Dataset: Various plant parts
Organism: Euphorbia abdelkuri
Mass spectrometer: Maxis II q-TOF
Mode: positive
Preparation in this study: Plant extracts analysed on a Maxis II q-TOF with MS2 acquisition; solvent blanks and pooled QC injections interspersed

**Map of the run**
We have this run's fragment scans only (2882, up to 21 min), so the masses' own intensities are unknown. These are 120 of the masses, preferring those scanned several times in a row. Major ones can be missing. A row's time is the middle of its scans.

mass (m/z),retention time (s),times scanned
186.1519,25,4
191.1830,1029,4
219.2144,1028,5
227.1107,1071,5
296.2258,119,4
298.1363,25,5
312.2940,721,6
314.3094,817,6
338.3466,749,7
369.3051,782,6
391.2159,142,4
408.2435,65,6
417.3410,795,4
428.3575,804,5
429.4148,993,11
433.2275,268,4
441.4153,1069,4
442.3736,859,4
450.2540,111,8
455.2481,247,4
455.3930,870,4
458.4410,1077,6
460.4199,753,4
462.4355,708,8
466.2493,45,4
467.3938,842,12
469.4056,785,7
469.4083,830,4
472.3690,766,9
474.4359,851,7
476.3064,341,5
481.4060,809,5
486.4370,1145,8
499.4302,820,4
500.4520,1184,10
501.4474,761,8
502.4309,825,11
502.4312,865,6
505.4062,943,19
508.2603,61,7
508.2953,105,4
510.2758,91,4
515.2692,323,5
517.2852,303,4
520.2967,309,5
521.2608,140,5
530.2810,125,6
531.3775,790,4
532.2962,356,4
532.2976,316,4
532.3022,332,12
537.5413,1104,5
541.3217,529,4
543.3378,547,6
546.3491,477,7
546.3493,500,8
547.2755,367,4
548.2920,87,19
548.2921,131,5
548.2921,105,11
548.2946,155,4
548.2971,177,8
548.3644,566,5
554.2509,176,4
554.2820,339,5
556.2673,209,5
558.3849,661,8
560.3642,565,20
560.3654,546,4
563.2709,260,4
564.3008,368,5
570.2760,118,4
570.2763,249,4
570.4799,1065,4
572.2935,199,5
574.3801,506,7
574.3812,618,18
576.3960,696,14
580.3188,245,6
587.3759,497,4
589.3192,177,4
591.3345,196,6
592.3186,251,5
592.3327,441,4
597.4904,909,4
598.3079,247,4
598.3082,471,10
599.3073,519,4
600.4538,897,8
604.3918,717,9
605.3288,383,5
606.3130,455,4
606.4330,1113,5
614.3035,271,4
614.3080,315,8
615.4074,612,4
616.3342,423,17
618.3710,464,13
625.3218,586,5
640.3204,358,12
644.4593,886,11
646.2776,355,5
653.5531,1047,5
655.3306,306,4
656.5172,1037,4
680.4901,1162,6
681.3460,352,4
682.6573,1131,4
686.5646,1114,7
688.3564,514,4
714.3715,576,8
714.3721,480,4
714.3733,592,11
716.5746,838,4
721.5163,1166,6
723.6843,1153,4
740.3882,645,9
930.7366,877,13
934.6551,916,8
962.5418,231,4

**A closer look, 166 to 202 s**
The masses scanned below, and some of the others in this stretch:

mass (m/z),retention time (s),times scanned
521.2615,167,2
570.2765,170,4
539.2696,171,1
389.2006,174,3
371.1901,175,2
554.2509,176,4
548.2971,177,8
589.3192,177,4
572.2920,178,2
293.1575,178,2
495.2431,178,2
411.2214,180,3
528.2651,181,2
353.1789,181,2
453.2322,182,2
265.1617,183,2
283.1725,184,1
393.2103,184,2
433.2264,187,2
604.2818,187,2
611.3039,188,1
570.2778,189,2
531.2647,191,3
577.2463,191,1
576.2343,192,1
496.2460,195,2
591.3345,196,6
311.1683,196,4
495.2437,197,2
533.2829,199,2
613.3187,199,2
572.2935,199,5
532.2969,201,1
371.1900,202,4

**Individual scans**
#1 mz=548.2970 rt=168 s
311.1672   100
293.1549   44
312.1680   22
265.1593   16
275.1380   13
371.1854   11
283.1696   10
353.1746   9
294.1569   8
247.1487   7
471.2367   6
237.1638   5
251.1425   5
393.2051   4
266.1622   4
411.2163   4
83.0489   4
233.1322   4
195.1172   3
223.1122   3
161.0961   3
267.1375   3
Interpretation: Ranked ion formulas (unconfirmed): C26H47NO9P+ 0.15. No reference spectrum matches.

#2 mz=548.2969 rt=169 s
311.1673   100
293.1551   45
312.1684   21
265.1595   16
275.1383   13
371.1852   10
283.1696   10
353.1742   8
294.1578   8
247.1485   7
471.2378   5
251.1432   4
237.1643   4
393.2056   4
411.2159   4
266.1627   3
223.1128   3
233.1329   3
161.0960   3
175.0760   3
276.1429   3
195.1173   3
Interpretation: Ranked ion formulas (unconfirmed): C26H47NO9P+ 0.13. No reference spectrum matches.

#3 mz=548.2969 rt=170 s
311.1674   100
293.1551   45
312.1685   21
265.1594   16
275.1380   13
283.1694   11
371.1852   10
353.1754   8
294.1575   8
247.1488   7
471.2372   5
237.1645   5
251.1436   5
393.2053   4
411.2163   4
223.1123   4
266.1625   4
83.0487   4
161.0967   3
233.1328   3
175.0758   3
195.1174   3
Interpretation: Ranked ion formulas (unconfirmed): C26H47NO9P+ 0.16. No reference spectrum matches.

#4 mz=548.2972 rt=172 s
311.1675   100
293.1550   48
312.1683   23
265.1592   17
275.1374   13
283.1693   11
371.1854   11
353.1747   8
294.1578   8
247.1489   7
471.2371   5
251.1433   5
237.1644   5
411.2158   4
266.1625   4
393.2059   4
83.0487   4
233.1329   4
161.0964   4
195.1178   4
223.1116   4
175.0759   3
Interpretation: Ranked ion formulas (unconfirmed): C26H47NO9P+ 0.15. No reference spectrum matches.

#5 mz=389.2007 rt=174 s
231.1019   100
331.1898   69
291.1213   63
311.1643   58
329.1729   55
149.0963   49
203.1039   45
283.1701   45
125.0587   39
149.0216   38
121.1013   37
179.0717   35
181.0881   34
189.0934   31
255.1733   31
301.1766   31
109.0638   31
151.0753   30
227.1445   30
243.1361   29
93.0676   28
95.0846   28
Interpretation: C22H29O6+; most likely C22H28O6 as [M+H]+. No structure assigned.
Assigned peaks: 95.0846 = C7H11+ | 109.0638 = C7H9O+ | 121.1013 = C9H13+ | 125.0587 = C7H9O2+ | 149.0216 = C8H5O3+ | 149.0963 = C10H13O+ | 151.0753 = C9H11O2+ | 179.0717 = C10H11O3+ | 203.1039 = C13H15O2+ | 227.1445 = C16H19O+ | 231.1019 = C14H15O3+ | 243.1361 = C16H19O2+ | 255.1733 = C18H23O+ | 283.1701 = C19H23O2+ | 291.1213 = C16H19O5+ | 301.1766 = C19H25O3+ | 311.1643 = C20H23O3+ | 329.1729 = C20H25O4+ | 331.1898 = C20H27O4+

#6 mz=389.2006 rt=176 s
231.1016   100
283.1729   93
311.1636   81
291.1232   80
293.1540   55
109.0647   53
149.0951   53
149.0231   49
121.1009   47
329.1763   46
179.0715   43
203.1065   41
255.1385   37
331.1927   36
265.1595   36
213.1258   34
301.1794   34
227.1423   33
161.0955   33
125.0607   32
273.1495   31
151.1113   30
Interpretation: C22H29O6+; most likely C22H28O6 as [M+H]+. No structure assigned. This scan alone may not settle the call.
Assigned peaks: 109.0647 = C7H9O+ | 121.1009 = C9H13+ | 125.0607 = C7H9O2+ | 149.0231 = C8H5O3+ | 149.0951 = C10H13O+ | 151.1113 = C10H15O+ | 161.0955 = C11H13O+ | 179.0715 = C10H11O3+ | 203.1065 = C13H15O2+ | 213.1258 = C15H17O+ | 227.1423 = C16H19O+ | 231.1016 = C14H15O3+ | 255.1385 = C17H19O2+ | 265.1595 = C19H21O+ | 273.1495 = C17H21O3+ | 291.1232 = C16H19O5+ | 293.1540 = C20H21O2+ | 301.1794 = C19H25O3+ | 311.1636 = C20H23O3+ | 329.1763 = C20H25O4+ | 331.1927 = C20H27O4+

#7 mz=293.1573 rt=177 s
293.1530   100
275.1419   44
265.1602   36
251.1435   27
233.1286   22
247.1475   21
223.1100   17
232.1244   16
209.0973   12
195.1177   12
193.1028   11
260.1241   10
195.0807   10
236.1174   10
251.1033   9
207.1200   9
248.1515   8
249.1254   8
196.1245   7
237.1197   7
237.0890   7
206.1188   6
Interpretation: Mass differences fit CO to 265.1602. No confident formula. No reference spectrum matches.

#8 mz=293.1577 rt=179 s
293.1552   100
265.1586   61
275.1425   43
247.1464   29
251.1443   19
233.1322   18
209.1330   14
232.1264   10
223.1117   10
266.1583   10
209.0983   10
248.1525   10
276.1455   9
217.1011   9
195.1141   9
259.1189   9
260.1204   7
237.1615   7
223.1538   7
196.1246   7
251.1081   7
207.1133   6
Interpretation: Ion formula C13H25O7+; adduct and structure open. Possibly formed in the source.

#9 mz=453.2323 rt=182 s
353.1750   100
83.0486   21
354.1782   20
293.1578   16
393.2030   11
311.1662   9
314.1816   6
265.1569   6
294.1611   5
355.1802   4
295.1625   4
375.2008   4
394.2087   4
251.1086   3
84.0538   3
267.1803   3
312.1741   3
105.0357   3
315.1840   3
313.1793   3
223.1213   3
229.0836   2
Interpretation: Ranked ion formulas (unconfirmed): C25H33N4O2S+ 0.10. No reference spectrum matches.

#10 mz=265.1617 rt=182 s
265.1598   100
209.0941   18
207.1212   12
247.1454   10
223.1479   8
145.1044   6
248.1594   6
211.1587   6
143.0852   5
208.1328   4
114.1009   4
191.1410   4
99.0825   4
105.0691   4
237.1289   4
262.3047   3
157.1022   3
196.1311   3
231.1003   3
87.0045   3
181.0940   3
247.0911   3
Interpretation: Best ion formula, uncertain: C19H21O+. Possibly formed in the source.

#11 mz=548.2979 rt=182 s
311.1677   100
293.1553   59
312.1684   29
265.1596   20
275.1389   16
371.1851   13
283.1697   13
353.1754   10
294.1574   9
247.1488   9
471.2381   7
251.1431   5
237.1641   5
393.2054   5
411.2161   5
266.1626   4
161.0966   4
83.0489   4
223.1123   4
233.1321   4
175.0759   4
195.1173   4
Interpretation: Ranked ion formulas (unconfirmed): C26H47NO9P+ 0.15; C33H42NO6+ 0.09. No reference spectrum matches.

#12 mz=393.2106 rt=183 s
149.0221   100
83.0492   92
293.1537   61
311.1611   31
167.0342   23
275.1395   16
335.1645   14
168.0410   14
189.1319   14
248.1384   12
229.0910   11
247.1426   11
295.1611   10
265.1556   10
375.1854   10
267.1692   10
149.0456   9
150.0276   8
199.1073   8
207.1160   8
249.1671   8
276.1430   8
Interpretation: Best ion formula, uncertain: C25H29O4+. This ion alone may not settle the call.
Assigned peaks: 83.0492 = C5H7O+ | 149.0221 = C8H5O3+ | 167.0342 = C8H7O4+ | 207.1160 = C16H15+ | 265.1556 = C19H21O+ | 275.1395 = C20H19O+ | 293.1537 = C20H21O2+ | 311.1611 = C20H23O3+ | 335.1645 = C22H23O3+

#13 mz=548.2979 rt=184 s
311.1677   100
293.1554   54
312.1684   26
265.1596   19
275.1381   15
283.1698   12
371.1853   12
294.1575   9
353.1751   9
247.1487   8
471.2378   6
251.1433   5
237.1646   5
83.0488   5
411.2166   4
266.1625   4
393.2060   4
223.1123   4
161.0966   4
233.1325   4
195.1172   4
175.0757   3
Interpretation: Ranked ion formulas (unconfirmed): C26H47NO9P+ 0.18; C33H42NO6+ 0.09. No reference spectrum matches.

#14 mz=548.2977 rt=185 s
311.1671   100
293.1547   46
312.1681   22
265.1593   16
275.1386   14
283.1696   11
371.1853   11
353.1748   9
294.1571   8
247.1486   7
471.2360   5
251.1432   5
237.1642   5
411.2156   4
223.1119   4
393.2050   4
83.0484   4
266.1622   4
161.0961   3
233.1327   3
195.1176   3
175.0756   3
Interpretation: Ranked ion formulas (unconfirmed): C26H47NO9P+ 0.17; C33H42NO6+ 0.10. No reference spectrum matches.

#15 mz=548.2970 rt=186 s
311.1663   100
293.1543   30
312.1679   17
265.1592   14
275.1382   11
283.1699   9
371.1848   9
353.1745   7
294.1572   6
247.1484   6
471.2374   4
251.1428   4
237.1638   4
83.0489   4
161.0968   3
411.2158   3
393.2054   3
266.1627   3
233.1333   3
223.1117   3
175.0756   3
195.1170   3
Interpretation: Ranked ion formulas (unconfirmed): C26H47NO9P+ 0.15. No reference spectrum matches.

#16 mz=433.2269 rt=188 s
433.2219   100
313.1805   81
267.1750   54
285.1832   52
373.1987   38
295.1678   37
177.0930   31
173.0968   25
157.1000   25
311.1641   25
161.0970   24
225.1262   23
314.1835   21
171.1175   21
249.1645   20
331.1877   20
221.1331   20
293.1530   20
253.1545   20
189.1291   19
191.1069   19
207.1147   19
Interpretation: Best ion formula, uncertain: C24H33O7+. This scan alone may not settle the call.
Assigned peaks: 157.1000 = C12H13+ | 161.0970 = C11H13O+ | 171.1175 = C13H15+ | 173.0968 = C12H13O+ | 189.1291 = C13H17O+ | 191.1069 = C12H15O2+ | 207.1147 = C16H15+ | 221.1331 = C17H17+ | 225.1262 = C16H17O+ | 249.1645 = C19H21+ | 267.1750 = C19H23O+ | 285.1832 = C19H25O2+ | 311.1641 = C20H23O3+ | 331.1877 = C20H27O4+ | 373.1987 = C22H29O5+ | 433.2219 = precursor

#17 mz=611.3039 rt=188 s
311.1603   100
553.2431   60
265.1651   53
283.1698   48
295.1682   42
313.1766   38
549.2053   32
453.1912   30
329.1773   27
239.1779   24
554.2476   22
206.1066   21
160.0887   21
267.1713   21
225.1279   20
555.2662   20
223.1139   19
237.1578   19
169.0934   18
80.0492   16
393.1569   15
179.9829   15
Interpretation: Best ion formula, uncertain: C33H43N2O9+. This ion alone may not settle the call.
Assigned peaks: 80.0492 = C5H6N+ | 223.1139 = C16H15O+ | 225.1279 = C16H17O+ | 237.1578 = C13H21N2O2+ | 239.1779 = C18H23+ | 265.1651 = C12H25O6+ | 283.1698 = C19H23O2+ | 553.2431 = C31H37O9+ | 555.2662 = C30H39N2O8+

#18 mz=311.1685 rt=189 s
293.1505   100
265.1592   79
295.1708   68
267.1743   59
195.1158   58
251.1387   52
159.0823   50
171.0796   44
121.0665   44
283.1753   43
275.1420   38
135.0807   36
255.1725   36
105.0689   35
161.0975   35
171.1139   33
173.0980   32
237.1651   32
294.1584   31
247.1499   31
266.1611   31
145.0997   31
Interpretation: Mass differences fit CO to 283.1753, CH2O2 + H2O to 247.1499. No confident formula. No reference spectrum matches.

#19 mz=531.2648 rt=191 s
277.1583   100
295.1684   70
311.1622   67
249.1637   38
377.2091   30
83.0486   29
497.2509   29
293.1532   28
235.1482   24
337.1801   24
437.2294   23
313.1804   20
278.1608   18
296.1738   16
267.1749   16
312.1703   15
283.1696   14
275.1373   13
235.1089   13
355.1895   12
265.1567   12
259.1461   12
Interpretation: Best ion formula, uncertain: C29H39O9+.
Assigned peaks: 83.0486 = C5H7O+ | 235.1089 = C17H15O+ | 235.1482 = C18H19+ | 249.1637 = C19H21+ | 259.1461 = C20H19+ | 265.1567 = C19H21O+ | 267.1749 = C19H23O+ | 277.1583 = C20H21O+ | 283.1696 = C19H23O2+ | 293.1532 = C20H21O2+ | 311.1622 = C20H23O3+ | 337.1801 = C22H25O3+ | 355.1895 = C22H27O4+ | 377.2091 = C25H29O3+ | 437.2294 = C27H33O5+

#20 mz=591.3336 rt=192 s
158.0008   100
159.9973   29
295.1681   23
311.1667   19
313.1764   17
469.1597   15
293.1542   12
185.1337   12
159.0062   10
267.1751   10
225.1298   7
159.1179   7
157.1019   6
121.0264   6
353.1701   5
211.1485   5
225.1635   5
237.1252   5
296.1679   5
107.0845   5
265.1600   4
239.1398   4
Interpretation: Best ion formula, uncertain: C31H47N2O9+. This ion alone may not settle the call.
Assigned peaks: 107.0845 = C8H11+ | 121.0264 = C7H5O2+ | 157.1019 = C12H13+ | 159.1179 = C12H15+ | 185.1337 = C14H17+ | 211.1485 = C16H19+ | 225.1635 = C17H21+ | 265.1600 = C19H21O+ | 267.1751 = C19H23O+ | 293.1542 = C20H21O2+ | 296.1679 = C12H26NO7+

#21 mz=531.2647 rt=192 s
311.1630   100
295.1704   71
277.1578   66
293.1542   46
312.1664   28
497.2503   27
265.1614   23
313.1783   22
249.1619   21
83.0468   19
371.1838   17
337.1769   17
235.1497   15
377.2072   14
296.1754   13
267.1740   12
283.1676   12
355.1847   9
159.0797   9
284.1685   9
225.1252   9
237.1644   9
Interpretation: Best ion formula, uncertain: C29H39O9+.
Assigned peaks: 159.0797 = C11H11O+ | 225.1252 = C16H17O+ | 235.1497 = C18H19+ | 237.1644 = C18H21+ | 249.1619 = C19H21+ | 265.1614 = C12H25O6+ | 267.1740 = C19H23O+ | 277.1578 = C20H21O+ | 283.1676 = C19H23O2+ | 293.1542 = C20H21O2+ | 311.1630 = C20H23O3+ | 337.1769 = C22H25O3+ | 371.1838 = C22H27O5+ | 377.2072 = C25H29O3+

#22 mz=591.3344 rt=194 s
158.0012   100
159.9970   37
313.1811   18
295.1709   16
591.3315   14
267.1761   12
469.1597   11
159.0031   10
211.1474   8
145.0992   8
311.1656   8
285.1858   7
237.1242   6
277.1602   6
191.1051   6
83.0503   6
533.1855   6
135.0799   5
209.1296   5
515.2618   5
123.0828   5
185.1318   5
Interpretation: Best ion formula, uncertain: C31H47N2O9+. This ion alone may not settle the call.
Assigned peaks: 83.0503 = C5H7O+ | 135.0799 = C9H11O+ | 145.0992 = C11H13+ | 185.1318 = C14H17+ | 191.1051 = C12H15O2+ | 211.1474 = C16H19+ | 267.1761 = C19H23O+ | 277.1602 = C20H21O+ | 285.1858 = C19H25O2+ | 311.1656 = C20H23O3+ | 515.2618 = C29H39O8+ | 591.3315 = precursor

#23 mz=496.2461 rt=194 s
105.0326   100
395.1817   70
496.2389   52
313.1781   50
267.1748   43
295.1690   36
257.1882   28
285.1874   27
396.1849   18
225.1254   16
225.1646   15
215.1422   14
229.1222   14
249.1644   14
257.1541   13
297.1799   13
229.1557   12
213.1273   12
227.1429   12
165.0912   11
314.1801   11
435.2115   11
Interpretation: Best ion formula, uncertain: C29H35O7+. The selected precursor is its M+1 isotope peak.

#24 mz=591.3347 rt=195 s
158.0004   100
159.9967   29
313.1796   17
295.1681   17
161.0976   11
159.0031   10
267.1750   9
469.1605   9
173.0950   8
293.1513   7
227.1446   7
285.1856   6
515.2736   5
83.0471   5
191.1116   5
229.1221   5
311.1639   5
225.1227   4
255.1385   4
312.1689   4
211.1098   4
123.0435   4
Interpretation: Best ion formula, uncertain: C31H47N2O9+. This ion alone may not settle the call.
Assigned peaks: 83.0471 = C5H7O+ | 123.0435 = C7H7O2+ | 161.0976 = C11H13O+ | 173.0950 = C12H13O+ | 211.1098 = C15H15O+ | 225.1227 = C11H17N2O3+ | 227.1446 = C16H19O+ | 229.1221 = C15H17O2+ | 255.1385 = C17H19O2+ | 267.1750 = C19H23O+ | 285.1856 = C19H25O2+ | 311.1639 = C20H23O3+ | 515.2736 = C28H39N2O7+

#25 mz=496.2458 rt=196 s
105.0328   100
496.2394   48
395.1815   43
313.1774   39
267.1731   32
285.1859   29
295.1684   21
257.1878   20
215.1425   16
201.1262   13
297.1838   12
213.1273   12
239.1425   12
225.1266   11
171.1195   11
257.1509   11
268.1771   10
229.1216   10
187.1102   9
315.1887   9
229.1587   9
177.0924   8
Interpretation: Best ion formula, uncertain: C29H35O7+. The selected precursor is its M+1 isotope peak.

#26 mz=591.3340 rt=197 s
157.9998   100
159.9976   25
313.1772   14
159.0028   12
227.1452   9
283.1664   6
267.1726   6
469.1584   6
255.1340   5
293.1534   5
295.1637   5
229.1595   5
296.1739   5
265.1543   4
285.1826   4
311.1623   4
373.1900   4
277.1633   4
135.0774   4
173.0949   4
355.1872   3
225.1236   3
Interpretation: Best ion formula, uncertain: C31H47N2O9+. This ion alone may not settle the call.
Assigned peaks: 227.1452 = C16H19O+ | 229.1595 = C16H21O+ | 255.1340 = C12H19N2O4+ | 265.1543 = C14H21N2O3+ | 293.1534 = C20H21O2+

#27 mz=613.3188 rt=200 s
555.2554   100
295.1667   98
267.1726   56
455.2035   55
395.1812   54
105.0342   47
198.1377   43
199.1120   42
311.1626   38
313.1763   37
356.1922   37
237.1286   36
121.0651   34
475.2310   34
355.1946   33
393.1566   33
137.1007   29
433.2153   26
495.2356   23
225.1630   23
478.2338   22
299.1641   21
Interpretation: Best ion formula, uncertain: C33H45N2O9+. This ion alone may not settle the call.
Assigned peaks: 105.0342 = C7H5O+ | 121.0651 = C8H9O+ | 199.1120 = C14H15O+ | 225.1630 = C17H21+ | 237.1286 = C17H17O+ | 299.1641 = C19H23O3+ | 355.1946 = C15H31O9+ | 356.1922 = C14H30NO9+ | 475.2310 = C26H35O8+ | 478.2338 = C32H32NO3+ | 555.2554 = C31H39O9+

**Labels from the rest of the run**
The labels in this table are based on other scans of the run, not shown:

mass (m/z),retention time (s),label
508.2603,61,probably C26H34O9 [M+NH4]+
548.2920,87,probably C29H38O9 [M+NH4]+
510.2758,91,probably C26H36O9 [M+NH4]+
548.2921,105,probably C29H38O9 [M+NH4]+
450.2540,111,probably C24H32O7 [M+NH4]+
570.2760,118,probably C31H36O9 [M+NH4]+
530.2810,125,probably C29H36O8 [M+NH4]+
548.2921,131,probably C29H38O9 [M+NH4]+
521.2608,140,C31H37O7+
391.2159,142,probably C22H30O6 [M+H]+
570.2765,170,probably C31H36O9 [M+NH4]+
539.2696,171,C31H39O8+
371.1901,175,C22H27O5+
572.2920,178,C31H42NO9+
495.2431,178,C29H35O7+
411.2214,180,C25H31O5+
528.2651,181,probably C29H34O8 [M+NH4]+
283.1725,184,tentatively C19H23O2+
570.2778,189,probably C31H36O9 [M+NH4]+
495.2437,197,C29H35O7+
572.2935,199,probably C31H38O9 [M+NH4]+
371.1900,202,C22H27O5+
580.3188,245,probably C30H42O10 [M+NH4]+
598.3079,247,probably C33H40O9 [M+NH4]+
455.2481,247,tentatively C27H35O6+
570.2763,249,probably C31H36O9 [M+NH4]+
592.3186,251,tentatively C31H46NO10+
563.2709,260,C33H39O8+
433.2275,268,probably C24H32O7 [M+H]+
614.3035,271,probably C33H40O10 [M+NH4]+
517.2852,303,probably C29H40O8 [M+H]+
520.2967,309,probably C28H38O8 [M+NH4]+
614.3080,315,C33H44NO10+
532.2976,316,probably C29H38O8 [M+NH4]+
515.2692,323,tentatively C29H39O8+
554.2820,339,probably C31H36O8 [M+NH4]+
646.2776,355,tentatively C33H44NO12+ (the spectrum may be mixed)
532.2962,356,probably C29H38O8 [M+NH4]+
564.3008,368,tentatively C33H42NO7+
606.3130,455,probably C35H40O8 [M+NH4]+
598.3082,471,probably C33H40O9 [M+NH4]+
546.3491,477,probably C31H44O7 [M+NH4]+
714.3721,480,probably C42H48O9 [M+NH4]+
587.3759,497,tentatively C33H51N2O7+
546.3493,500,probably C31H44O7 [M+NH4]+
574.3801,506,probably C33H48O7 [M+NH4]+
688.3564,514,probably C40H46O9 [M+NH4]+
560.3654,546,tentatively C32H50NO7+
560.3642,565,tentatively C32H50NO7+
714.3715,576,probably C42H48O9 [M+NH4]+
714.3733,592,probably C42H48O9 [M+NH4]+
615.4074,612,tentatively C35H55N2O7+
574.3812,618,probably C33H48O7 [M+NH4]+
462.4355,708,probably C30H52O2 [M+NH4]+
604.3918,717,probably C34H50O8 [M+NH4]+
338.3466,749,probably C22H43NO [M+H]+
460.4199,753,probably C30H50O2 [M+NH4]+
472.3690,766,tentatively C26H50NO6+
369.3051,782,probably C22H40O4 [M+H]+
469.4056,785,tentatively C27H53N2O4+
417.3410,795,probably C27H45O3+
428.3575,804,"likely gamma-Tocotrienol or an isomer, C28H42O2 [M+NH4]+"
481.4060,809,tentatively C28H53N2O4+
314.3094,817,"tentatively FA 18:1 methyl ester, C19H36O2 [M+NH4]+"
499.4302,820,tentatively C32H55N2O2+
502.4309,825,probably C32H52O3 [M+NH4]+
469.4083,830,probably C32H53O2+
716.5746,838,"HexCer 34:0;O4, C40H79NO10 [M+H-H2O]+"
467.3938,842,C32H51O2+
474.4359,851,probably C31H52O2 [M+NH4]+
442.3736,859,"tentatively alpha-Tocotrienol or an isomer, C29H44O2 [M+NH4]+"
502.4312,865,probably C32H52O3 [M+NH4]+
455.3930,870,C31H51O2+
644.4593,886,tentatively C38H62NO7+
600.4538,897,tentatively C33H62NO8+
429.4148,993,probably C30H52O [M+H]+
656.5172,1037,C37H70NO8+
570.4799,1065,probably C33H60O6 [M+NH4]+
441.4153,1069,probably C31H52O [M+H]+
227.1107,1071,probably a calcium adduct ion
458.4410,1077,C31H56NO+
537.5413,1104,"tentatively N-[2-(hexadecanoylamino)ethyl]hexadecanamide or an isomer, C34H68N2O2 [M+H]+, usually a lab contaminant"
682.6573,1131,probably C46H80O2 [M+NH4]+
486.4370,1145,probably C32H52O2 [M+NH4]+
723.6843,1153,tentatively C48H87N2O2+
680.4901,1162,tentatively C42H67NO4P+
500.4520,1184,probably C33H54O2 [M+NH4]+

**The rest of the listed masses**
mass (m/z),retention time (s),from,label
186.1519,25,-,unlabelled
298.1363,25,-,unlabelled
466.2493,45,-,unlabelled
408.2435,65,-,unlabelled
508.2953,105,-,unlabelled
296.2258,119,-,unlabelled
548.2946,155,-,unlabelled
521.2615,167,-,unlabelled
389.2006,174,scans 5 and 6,probably C22H28O6 [M+H]+
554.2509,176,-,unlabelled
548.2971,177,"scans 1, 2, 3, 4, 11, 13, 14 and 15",unlabelled
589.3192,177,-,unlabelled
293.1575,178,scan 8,probably C13H25O7+
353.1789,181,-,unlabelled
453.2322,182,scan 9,unlabelled
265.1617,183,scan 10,tentatively C19H21O+
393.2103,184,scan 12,tentatively C25H29O4+
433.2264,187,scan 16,tentatively C24H33O7+
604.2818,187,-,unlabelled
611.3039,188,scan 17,tentatively C33H43N2O9+
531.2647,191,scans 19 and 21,tentatively C29H39O9+
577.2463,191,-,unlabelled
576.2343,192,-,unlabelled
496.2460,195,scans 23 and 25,perhaps an isotope peak of C29H35O7+
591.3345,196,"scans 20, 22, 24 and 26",tentatively C31H47N2O9+
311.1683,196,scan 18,unlabelled
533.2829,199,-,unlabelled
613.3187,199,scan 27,tentatively C33H45N2O9+
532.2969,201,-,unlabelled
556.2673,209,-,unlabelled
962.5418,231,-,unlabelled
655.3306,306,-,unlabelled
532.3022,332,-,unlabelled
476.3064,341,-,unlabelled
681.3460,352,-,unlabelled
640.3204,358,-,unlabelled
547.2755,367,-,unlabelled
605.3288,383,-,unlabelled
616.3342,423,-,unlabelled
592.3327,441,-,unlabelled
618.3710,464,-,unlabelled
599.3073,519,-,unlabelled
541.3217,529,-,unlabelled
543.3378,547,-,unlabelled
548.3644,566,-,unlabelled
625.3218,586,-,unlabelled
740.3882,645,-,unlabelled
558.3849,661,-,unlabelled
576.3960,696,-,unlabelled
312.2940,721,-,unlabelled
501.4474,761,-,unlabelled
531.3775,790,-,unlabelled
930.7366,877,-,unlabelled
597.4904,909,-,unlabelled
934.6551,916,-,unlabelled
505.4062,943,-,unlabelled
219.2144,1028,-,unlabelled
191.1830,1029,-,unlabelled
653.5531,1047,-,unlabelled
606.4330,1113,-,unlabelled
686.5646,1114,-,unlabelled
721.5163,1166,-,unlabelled